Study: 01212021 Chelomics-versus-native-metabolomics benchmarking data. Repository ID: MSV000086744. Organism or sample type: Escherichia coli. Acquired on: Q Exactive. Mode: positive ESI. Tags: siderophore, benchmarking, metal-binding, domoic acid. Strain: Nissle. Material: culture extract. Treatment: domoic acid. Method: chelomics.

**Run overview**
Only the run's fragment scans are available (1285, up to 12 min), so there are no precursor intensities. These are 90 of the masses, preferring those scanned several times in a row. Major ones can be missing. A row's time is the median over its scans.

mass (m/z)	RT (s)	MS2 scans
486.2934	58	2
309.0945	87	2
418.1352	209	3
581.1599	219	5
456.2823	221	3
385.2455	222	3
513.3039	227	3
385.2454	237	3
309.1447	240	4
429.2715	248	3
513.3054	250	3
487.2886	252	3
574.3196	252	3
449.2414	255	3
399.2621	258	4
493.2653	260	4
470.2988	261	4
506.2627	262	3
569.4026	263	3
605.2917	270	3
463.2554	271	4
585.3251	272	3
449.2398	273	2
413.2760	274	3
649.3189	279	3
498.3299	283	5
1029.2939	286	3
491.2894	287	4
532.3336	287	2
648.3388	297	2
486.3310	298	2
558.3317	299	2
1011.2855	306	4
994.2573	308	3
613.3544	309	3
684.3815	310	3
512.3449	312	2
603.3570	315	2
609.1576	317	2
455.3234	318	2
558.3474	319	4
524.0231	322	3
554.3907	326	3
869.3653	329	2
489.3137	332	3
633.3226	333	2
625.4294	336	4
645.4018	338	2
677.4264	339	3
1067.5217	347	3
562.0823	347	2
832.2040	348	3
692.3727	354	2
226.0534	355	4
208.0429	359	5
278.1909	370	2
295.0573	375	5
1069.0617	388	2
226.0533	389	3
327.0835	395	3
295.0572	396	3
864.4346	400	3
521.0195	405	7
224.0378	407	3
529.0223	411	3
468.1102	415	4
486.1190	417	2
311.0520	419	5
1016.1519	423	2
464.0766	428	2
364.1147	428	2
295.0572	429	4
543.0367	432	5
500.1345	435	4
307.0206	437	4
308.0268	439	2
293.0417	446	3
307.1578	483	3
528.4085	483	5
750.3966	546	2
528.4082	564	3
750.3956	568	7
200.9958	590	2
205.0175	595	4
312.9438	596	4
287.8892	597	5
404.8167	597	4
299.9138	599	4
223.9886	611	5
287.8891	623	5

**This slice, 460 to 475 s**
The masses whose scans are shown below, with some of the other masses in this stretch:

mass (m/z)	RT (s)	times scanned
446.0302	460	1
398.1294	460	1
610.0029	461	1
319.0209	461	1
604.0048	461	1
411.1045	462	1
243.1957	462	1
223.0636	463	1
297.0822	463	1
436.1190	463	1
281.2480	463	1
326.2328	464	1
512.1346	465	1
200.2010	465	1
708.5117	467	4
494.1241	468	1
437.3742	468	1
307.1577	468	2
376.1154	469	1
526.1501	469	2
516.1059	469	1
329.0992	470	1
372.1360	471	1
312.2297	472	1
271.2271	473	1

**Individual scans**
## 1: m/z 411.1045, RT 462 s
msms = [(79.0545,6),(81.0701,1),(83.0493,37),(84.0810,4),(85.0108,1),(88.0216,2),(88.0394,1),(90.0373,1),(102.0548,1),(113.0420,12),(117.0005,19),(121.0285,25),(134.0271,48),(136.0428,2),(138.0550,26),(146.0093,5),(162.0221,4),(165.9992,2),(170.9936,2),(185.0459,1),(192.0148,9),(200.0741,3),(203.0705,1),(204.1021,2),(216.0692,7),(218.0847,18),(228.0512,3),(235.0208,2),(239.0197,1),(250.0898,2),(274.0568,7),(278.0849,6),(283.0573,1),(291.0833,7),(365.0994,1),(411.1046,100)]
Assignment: Ion formula probably C18H23N2O5S2+. Estimated probability 0.59.
Assigned peaks:
79.0545 = C6H7+
83.0493 = C5H7O+
84.0810 = C5H10N+
113.0420 = C6H9S+
117.0005 = C4H5O2S+
121.0285 = C7H5O2+
134.0271 = C4H8NO2S+
136.0428 = C4H10NO2S+
138.0550 = C7H8NO2+
162.0221 = C5H8NO3S+
192.0148 = C6H10NO2S2+
200.0741 = C9H14NO2S+
204.1021 = C12H14NO2+
216.0692 = C9H14NO3S+ (C9H9NO2S lost)
218.0847 = C9H16NO3S+ (C9H7NO2S lost)
228.0512 = C10H14NOS2+ (C8H9NO4 lost)
250.0898 = C13H16NO2S+ (C5H7NO3S lost)
274.0568 = C11H16NO3S2+ (C7H7NO2 lost)
278.0849 = C14H16NO3S+ (C4H7NO2S lost)
291.0833 = C11H19N2O3S2+ (C7H4O2 lost)
411.1046 = precursor

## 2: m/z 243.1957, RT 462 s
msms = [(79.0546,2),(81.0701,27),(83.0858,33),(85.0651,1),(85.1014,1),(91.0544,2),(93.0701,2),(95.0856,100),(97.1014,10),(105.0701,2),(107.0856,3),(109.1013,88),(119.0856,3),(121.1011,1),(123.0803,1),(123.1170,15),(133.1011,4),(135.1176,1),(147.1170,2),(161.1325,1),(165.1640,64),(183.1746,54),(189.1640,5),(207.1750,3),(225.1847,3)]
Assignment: The ion is C14H27O3+. Estimated probability 1.00.
Assigned peaks:
81.0701 = C6H9+ (C8H18O3 lost)
83.0858 = C6H11+ (C8H16O3 lost)
95.0856 = C7H11+ (C7H16O3 lost)
97.1014 = C7H13+ (C7H14O3 lost)
109.1013 = C8H13+ (C6H14O3 lost)
123.1170 = C9H15+ (C5H12O3 lost)
165.1640 = C12H21+ (C2H6O3 lost)
183.1746 = C12H23O+ (C2H4O2 lost)
189.1640 = C14H21+ (3 H2O lost)
Possible structures for C14H26O3 [M+H]+ (probability):
[(Z)-12-hydroxydodec-9-enyl] acetate, CC(=O)OCCCCCCCCC=CCCO 15%
something else 85%

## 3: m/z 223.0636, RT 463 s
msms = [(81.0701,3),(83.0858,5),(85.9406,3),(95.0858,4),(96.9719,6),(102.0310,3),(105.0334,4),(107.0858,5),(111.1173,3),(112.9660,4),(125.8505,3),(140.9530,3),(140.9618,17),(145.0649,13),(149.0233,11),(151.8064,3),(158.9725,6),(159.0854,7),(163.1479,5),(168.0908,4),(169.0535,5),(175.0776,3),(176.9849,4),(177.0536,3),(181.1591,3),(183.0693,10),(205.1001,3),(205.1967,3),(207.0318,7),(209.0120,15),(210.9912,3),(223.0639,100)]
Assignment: Low-mass fragments fit 107.0858 C8H11+, 95.0858 C7H11+, 83.0858 C6H11+, 81.0701 C6H9+.

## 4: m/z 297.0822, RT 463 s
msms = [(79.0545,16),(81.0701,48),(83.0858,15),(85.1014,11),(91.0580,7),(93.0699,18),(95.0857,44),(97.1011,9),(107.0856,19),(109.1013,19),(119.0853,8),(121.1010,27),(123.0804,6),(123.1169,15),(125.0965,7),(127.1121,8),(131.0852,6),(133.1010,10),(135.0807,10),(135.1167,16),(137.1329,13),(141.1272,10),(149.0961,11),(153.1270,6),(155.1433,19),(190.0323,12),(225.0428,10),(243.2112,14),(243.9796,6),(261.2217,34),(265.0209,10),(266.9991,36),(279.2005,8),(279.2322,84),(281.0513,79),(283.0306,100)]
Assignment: Likely metal adduct ion. This scan alone may not settle the call. Estimated probability 0.78.

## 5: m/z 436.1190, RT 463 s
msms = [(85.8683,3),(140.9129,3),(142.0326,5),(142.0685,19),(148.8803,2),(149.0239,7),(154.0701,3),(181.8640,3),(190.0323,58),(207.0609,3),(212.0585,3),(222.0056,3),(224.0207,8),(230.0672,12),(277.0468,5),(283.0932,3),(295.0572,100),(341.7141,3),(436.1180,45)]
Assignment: C20H26N3O2S3+; most likely C20H25N3O2S3 as [M+H]+. No structure assigned. Estimated probability 0.72.
Assigned peaks:
142.0326 = C6H8NOS+
142.0685 = C7H12NS+
190.0323 = C10H8NOS+
224.0207 = C10H10NOS2+
230.0672 = C10H16NOS2+
277.0468 = C13H13N2OS2+ (C7H13NOS lost)
295.0572 = C13H15N2O2S2+ (C7H11NS lost)
436.1180 = precursor
Possible structures for C20H25N3O2S3 [M+H]+ (probability):
C=CC1(C)CSC(CC(O)C2CSC(C3CSC(c4ccccc4O)=N3)N2)=N1 (in silico) 13%
C=C1CSC(C(C)(C)C(O)C2CSC(C3CSC(c4ccccc4O)=N3)N2)=N1 (in silico) 5%
something else 82%

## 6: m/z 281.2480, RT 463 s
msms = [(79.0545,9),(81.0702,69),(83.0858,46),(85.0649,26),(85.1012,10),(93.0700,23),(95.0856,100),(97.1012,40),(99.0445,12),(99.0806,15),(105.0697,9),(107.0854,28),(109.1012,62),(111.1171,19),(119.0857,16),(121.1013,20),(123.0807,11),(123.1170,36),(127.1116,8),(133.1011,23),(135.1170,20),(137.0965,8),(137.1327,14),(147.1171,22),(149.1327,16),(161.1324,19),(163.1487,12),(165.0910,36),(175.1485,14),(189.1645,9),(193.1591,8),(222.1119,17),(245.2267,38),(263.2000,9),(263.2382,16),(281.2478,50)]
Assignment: The ion is C18H33O2+. Estimated probability 1.00. Likely class: Fatty Acyls.
Assigned peaks:
79.0545 = C6H7+
81.0702 = C6H9+
83.0858 = C6H11+ (C12H22O2 lost)
85.0649 = C5H9O+ (C13H24O lost)
85.1012 = C6H13+ (C12H20O2 lost)
93.0700 = C7H9+ (C11H24O2 lost)
95.0856 = C7H11+ (C11H22O2 lost)
97.1012 = C7H13+ (C11H20O2 lost)
99.0445 = C5H7O2+ (C13H26 lost)
99.0806 = C6H11O+ (C12H22O lost)
105.0697 = C8H9+
107.0854 = C8H11+ (C10H22O2 lost)
109.1012 = C8H13+ (C10H20O2 lost)
111.1171 = C8H15+ (C10H18O2 lost)
119.0857 = C9H11+
121.1013 = C9H13+ (C9H20O2 lost)
123.0807 = C8H11O+ (C10H22O lost)
123.1170 = C9H15+ (C9H18O2 lost)
127.1116 = C8H15O+ (C10H18O lost)
133.1011 = C10H13+
135.1170 = C10H15+ (C8H18O2 lost)
137.0965 = C9H13O+ (C9H20O lost)
137.1327 = C10H17+ (C8H16O2 lost)
147.1171 = C11H15+
149.1327 = C11H17+ (C7H16O2 lost)
163.1487 = C12H19+ (C6H14O2 lost)
193.1591 = C13H21O+ (C5H12O lost)
245.2267 = C18H29+ (2 H2O lost)
263.2382 = C18H31O+ (H2O lost)
281.2478 = precursor

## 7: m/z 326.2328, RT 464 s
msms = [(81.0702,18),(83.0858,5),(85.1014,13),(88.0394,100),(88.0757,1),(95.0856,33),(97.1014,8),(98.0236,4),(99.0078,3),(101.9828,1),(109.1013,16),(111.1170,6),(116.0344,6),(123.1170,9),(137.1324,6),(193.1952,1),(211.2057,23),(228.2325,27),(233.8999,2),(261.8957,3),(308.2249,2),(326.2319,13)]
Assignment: The ion is C18H32NO4+. Estimated probability 1.00. Likely class: Carboxylic acids and derivatives.
Assigned peaks:
81.0702 = C6H9+
83.0858 = C6H11+
85.1014 = C6H13+
88.0394 = C3H6NO2+
95.0856 = C7H11+
97.1014 = C7H13+
98.0236 = C4H4NO2+
109.1013 = C8H13+
111.1170 = C8H15+
116.0344 = C4H6NO3+
123.1170 = C9H15+
137.1324 = C10H17+ (C8H15NO4 lost)
211.2057 = C14H27O+ (C4H5NO3 lost)
228.2325 = C14H30NO+ (C4H2O3 lost)
326.2319 = precursor

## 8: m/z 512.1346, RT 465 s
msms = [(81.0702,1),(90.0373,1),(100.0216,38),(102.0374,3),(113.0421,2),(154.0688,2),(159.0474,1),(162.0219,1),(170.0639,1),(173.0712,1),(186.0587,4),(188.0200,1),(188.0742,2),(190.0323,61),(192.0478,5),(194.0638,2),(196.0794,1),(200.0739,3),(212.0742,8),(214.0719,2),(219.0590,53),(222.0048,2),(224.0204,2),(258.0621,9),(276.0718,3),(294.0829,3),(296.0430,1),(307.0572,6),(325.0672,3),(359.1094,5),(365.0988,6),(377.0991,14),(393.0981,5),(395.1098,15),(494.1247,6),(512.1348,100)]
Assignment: C22H30N3O5S3+; most likely C22H29N3O5S3 as [M+H]+. No structure assigned. Estimated probability 0.93. Likely class: Carboxylic acids and derivatives.
Assigned peaks:
100.0216 = C4H6NS+
102.0374 = C4H8NS+
186.0587 = C8H12NO2S+
190.0323 = C10H8NOS+
192.0478 = C10H10NOS+
200.0739 = C9H14NO2S+
212.0742 = C10H14NO2S+
219.0590 = C11H11N2OS+
258.0621 = C11H16NO2S2+
276.0718 = C11H18NO3S2+
294.0829 = C11H20NO4S2+
307.0572 = C14H15N2O2S2+
325.0672 = C14H17N2O3S2+ (C8H13NO2S lost)
359.1094 = C15H23N2O4S2+ (C7H7NOS lost)
365.0988 = C17H21N2O3S2+ (C5H9NO2S lost)
377.0991 = C18H21N2O3S2+ (C4H9NO2S lost)
393.0981 = C15H25N2O4S3+ (C7H5NO lost)
395.1098 = C18H23N2O4S2+ (C4H7NOS lost)
494.1247 = C22H28N3O4S3+ (H2O lost)
512.1348 = precursor

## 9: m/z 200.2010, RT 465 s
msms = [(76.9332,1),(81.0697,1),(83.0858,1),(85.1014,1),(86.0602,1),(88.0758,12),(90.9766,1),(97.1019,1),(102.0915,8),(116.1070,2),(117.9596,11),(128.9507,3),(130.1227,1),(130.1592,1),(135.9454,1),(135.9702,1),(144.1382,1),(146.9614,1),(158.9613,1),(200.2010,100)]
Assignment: C12H26NO+; most likely C12H25NO as [M+H]+. No structure assigned. Estimated probability 0.96.
Assigned peaks:
81.0697 = C6H9+
83.0858 = C6H11+ (C6H15NO lost)
85.1014 = C6H13+ (C6H13NO lost)
86.0602 = C4H8NO+ (C8H18 lost)
88.0758 = C4H10NO+ (C8H16 lost)
97.1019 = C7H13+ (C5H13NO lost)
102.0915 = C5H12NO+ (C7H14 lost)
116.1070 = C6H14NO+ (C6H12 lost)
130.1227 = C7H16NO+ (C5H10 lost)
130.1592 = C8H20N+ (C4H6O lost)
144.1382 = C8H18NO+ (C4H8 lost)
200.2010 = precursor
Possible structures for C12H25NO [M+H]+ (probability):
Dodecanamide, CCCCCCCCCCCC(N)=O 44%
N,N-Dimethyldecanamide, CCCCCCCCCC(=O)N(C)C 5%
something else 51%

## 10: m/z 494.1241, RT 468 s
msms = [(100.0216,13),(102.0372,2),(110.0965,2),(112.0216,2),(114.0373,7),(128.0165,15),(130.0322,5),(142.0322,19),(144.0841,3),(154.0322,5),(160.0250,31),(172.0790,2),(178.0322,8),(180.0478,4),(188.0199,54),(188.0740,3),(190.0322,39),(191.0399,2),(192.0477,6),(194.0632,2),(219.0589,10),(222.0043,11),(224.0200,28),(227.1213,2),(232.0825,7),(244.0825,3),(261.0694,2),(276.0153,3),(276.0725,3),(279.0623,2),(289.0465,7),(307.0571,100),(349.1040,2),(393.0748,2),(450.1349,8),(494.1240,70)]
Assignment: Elutes with scan 8, and together they fit one molecule, C22H29N3O5S3, as [M+H]+ there and [M+H-H2O]+ here. That would make the ion C22H28N3O4S3+.
Assigned peaks:
100.0216 = C4H6NS+
114.0373 = C5H8NS+
128.0165 = C5H6NOS+
130.0322 = C5H8NOS+
142.0322 = C6H8NOS+
154.0322 = C7H8NOS+
160.0250 = C6H10NS2+
178.0322 = C9H8NOS+
188.0199 = C7H10NOS2+
190.0322 = C10H8NOS+
192.0477 = C10H10NOS+
219.0589 = C11H11N2OS+
222.0043 = C10H8NOS2+
224.0200 = C10H10NOS2+
232.0825 = C10H18NOS2+
289.0465 = C14H13N2OS2+
307.0571 = C14H15N2O2S2+ (C8H13NO2S lost)
450.1349 = C21H28N3O2S3+ (CO2 lost)
494.1240 = precursor
Possible structures for C22H27N3O4S3 [M+H]+ (probability):
CC1(C(=O)O)CSC(C(C)(C)C(O)C2CSC(C3CSC(c4ccccc4C=O)=N3)N2)=N1 (in silico) 7%
CN1C(C(=O)C(C)(C)C2=NC(C)(C(=O)O)CS2)CSC1C1CSC(c2ccccc2O)=N1 (in silico) 3%
something else 90%

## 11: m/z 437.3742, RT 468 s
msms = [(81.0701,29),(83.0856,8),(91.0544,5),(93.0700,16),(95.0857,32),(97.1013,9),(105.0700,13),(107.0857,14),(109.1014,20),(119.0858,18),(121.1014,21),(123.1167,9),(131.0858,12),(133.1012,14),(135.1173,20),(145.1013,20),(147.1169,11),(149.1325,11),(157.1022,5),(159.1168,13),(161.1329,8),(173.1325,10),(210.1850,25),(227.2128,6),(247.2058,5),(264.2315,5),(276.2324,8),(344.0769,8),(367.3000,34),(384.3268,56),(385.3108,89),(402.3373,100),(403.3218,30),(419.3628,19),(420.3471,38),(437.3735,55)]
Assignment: Ion C26H49N2O3+; neutral C26H48N2O3, RDBE 4; structure open.
Assigned peaks:
81.0701 = C6H9+
83.0856 = C6H11+
91.0544 = C7H7+
93.0700 = C7H9+
95.0857 = C7H11+
97.1013 = C7H13+
105.0700 = C8H9+
107.0857 = C8H11+
109.1014 = C8H13+
119.0858 = C9H11+
121.1014 = C9H13+
123.1167 = C9H15+
131.0858 = C10H11+
133.1012 = C10H13+
135.1173 = C10H15+
145.1013 = C11H13+
147.1169 = C11H15+
149.1325 = C11H17+
157.1022 = C12H13+
159.1168 = C12H15+
161.1329 = C12H17+
173.1325 = C13H17+
210.1850 = C13H24NO+
227.2128 = C13H27N2O+
247.2058 = C17H27O+ (C9H22N2O2 lost)
264.2315 = C17H30NO+ (C9H19NO2 lost)
276.2324 = C18H30NO+ (C8H19NO2 lost)
384.3268 = C26H42NO+ (2 H2O + NH3 lost)
402.3373 = C26H44NO2+ (H2O + NH3 lost)
419.3628 = C26H47N2O2+ (H2O lost)
420.3471 = C26H46NO3+ (NH3 lost)
437.3735 = precursor

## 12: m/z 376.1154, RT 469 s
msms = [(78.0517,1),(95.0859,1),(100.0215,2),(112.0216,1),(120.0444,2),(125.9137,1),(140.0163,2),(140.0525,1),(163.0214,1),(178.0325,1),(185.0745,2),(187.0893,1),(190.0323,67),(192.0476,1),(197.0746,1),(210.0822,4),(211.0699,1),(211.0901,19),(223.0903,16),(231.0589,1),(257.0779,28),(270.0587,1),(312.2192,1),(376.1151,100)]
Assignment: C18H22N3O2S2+; most likely C18H21N3O2S2 as [M+H]+. No structure assigned. Estimated probability 0.89.
Assigned peaks:
190.0323 = C10H8NOS+ (C8H14N2OS lost)
211.0901 = C10H15N2OS+ (C8H7NOS lost)
223.0903 = C11H15N2OS+ (C7H7NOS lost)
257.0779 = C11H17N2OS2+ (C7H5NO lost)
376.1151 = precursor

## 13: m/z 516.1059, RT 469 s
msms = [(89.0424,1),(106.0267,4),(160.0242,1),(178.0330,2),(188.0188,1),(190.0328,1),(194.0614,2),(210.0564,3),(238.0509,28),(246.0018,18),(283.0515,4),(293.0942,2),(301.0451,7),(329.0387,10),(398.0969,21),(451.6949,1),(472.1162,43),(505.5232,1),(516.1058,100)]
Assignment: C22H27N3NaO4S3+; most likely C22H27N3O4S3 as [M+Na]+. No structure assigned. Another ion of the same compound would help confirm this. Estimated probability 0.76.
Assigned peaks:
106.0267 = C4H5NNaO+
194.0614 = C8H13NNaOS+
210.0564 = C8H13NNaO2S+
301.0451 = C13H14N2NaOS2+
329.0387 = C14H14N2NaO2S2+ (C8H13NO2S lost)
398.0969 = C18H21N3NaO2S2+ (C4H6O2S lost)
472.1162 = C21H27N3NaO2S3+ (CO2 lost)
516.1058 = precursor

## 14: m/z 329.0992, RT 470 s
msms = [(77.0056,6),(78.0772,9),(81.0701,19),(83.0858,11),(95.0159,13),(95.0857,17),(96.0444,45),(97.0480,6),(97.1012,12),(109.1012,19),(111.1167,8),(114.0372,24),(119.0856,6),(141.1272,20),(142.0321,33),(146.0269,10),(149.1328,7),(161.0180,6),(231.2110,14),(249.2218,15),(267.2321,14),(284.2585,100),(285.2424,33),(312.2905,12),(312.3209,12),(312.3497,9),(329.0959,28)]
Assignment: Low-mass fragments fit 119.0856 C9H11+, 111.1167 C8H15+, 109.1012 C8H13+, 97.1012 C7H13+, 95.0857 C7H11+, 83.0858 C6H11+, 81.0701 C6H9+.

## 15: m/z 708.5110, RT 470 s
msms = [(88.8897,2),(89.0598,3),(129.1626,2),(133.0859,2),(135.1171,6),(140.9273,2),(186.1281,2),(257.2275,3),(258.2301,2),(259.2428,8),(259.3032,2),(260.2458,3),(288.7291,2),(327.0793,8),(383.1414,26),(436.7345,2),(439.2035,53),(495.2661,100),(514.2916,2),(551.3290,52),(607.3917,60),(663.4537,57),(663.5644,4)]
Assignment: Precursor loses C2H7N to 663.4537. Low-mass fragments fit 135.1171 C10H15+.

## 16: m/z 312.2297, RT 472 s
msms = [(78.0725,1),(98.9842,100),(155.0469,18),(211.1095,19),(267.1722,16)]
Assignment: C14H35NO4P+; most likely C14H31O4P as [M+NH4]+. No structure assigned. Estimated probability 0.72.
Assigned peaks:
98.9842 = H4O4P+
155.0469 = C4H12O4P+ (C10H23N lost)
211.1095 = C8H20O4P+ (C6H15N lost)
267.1722 = C12H28O4P+ (C2H7N lost)
Possible structures for C14H31O4P [M+NH4]+ (probability):
dibutyl hexyl phosphate, CCCCCCOP(=O)(OCCCC)OCCCC 11%
butyl ethyl octyl phosphate, CCCCCCCCOP(=O)(OCC)OCCCC 4%
something else 85%

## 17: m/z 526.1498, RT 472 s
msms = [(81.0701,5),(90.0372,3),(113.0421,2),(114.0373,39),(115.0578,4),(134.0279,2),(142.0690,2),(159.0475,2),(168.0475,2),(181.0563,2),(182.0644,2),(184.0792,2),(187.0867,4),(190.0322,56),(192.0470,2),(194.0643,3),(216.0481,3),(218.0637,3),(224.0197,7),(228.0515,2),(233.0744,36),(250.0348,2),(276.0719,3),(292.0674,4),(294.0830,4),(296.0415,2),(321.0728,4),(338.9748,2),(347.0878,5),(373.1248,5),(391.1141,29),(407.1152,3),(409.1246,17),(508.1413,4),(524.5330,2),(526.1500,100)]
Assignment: C23H32N3O5S3+; most likely C23H31N3O5S3 as [M+H]+. No structure assigned. Estimated probability 0.75. Likely class: Carboxylic acids and derivatives.
Assigned peaks:
81.0701 = C6H9+
90.0372 = C3H8NS+
114.0373 = C5H8NS+
115.0578 = C6H11S+
134.0279 = C4H8NO2S+
159.0475 = C7H11O2S+
168.0475 = C8H10NOS+
182.0644 = C9H12NOS+
187.0867 = C11H11N2O+
190.0322 = C10H8NOS+
194.0643 = C10H12NOS+
218.0637 = C12H12NOS+
224.0197 = C10H10NOS2+
228.0515 = C10H14NOS2+
233.0744 = C12H13N2OS+
250.0348 = C12H12NOS2+
276.0719 = C11H18NO3S2+
292.0674 = C11H18NO4S2+
294.0830 = C11H20NO4S2+
321.0728 = C15H17N2O2S2+
347.0878 = C17H19N2O2S2+ (C6H13NO3S lost)
373.1248 = C16H25N2O4S2+ (C7H7NOS lost)
391.1141 = C19H23N2O3S2+ (C4H9NO2S lost)
409.1246 = C19H25N2O4S2+ (C4H7NOS lost)
508.1413 = C23H30N3O4S3+ (H2O lost)
526.1500 = precursor

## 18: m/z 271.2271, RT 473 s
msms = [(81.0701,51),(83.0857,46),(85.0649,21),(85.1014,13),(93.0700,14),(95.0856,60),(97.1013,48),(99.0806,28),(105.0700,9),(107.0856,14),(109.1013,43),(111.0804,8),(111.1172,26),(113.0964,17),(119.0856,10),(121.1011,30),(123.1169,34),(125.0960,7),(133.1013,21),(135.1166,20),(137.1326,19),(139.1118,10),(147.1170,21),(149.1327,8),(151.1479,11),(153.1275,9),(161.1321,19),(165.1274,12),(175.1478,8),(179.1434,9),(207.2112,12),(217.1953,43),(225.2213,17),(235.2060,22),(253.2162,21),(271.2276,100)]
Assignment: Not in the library, but it fragments like 12-Hydroxy lauric acid (O=C(O)CCCCCCCCCCCO) offset by +54.0470 = +C4H6. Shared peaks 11, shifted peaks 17. Likely C16H30O3, observed as [M+H]+. Treat the relationship as a lead only.
Assigned peaks:
81.0701 = C6H9+ (C10H22O3 lost)
83.0857 = C6H11+ (C10H20O3 lost)
85.0649 = C5H9O+ (C11H22O2 lost)
85.1014 = C6H13+ (C10H18O3 lost)
93.0700 = C7H9+
95.0856 = C7H11+ (C9H20O3 lost)
97.1013 = C7H13+ (C9H18O3 lost)
99.0806 = C6H11O+ (C10H20O2 lost)
107.0856 = C8H11+
109.1013 = C8H13+ (C8H18O3 lost)
111.0804 = C7H11O+ (C9H20O2 lost)
111.1172 = C8H15+ (C8H16O3 lost)
113.0964 = C7H13O+ (C9H18O2 lost)
121.1011 = C9H13+
123.1169 = C9H15+ (C7H16O3 lost)
125.0960 = C8H13O+ (C8H18O2 lost)
133.1013 = C10H13+
135.1166 = C10H15+
137.1326 = C10H17+ (C6H14O3 lost)
139.1118 = C9H15O+ (C7H16O2 lost)
147.1170 = C11H15+
149.1327 = C11H17+
151.1479 = C11H19+ (C5H12O3 lost)
153.1275 = C10H17O+ (C6H14O2 lost)
175.1478 = C13H19+
217.1953 = C16H25+ (3 H2O lost)
235.2060 = C16H27O+ (2 H2O lost)
253.2162 = C16H29O2+ (H2O lost)
271.2276 = precursor

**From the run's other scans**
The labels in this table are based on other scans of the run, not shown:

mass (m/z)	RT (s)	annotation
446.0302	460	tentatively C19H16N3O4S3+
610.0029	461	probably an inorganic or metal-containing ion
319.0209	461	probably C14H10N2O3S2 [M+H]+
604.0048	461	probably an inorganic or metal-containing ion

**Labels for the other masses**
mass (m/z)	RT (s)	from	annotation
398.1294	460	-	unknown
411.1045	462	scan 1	tentatively C18H23N2O5S2+
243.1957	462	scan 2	C14H27O3+
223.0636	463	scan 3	unknown
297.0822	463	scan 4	probably a metal adduct ion
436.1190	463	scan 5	probably C20H25N3O2S3 [M+H]+
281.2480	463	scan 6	C18H33O2+
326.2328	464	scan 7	C18H32NO4+
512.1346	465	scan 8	probably C22H29N3O5S3 [M+H]+
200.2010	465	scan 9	probably C12H25NO [M+H]+
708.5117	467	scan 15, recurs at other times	unknown (perhaps background, or a peak's tail)
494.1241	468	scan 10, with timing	probably [M+H-H2O]+ of the molecule that gives 512.1346 (C22H29N3O5S3)
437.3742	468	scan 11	C26H49N2O3+
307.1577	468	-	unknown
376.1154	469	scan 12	probably C18H21N3O2S2 [M+H]+
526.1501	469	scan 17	probably C23H31N3O5S3 [M+H]+
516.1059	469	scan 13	probably C22H27N3O4S3 [M+Na]+
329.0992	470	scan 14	unknown
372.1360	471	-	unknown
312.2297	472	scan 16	probably C14H31O4P [M+NH4]+
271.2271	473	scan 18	probably C16H30O3 [M+H]+

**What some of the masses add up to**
- At 465 s, 2 masses probably come from one molecule, C22H29N3O5S3: 512.1346 [M+H]+ and 494.1241 [M+H-H2O]+.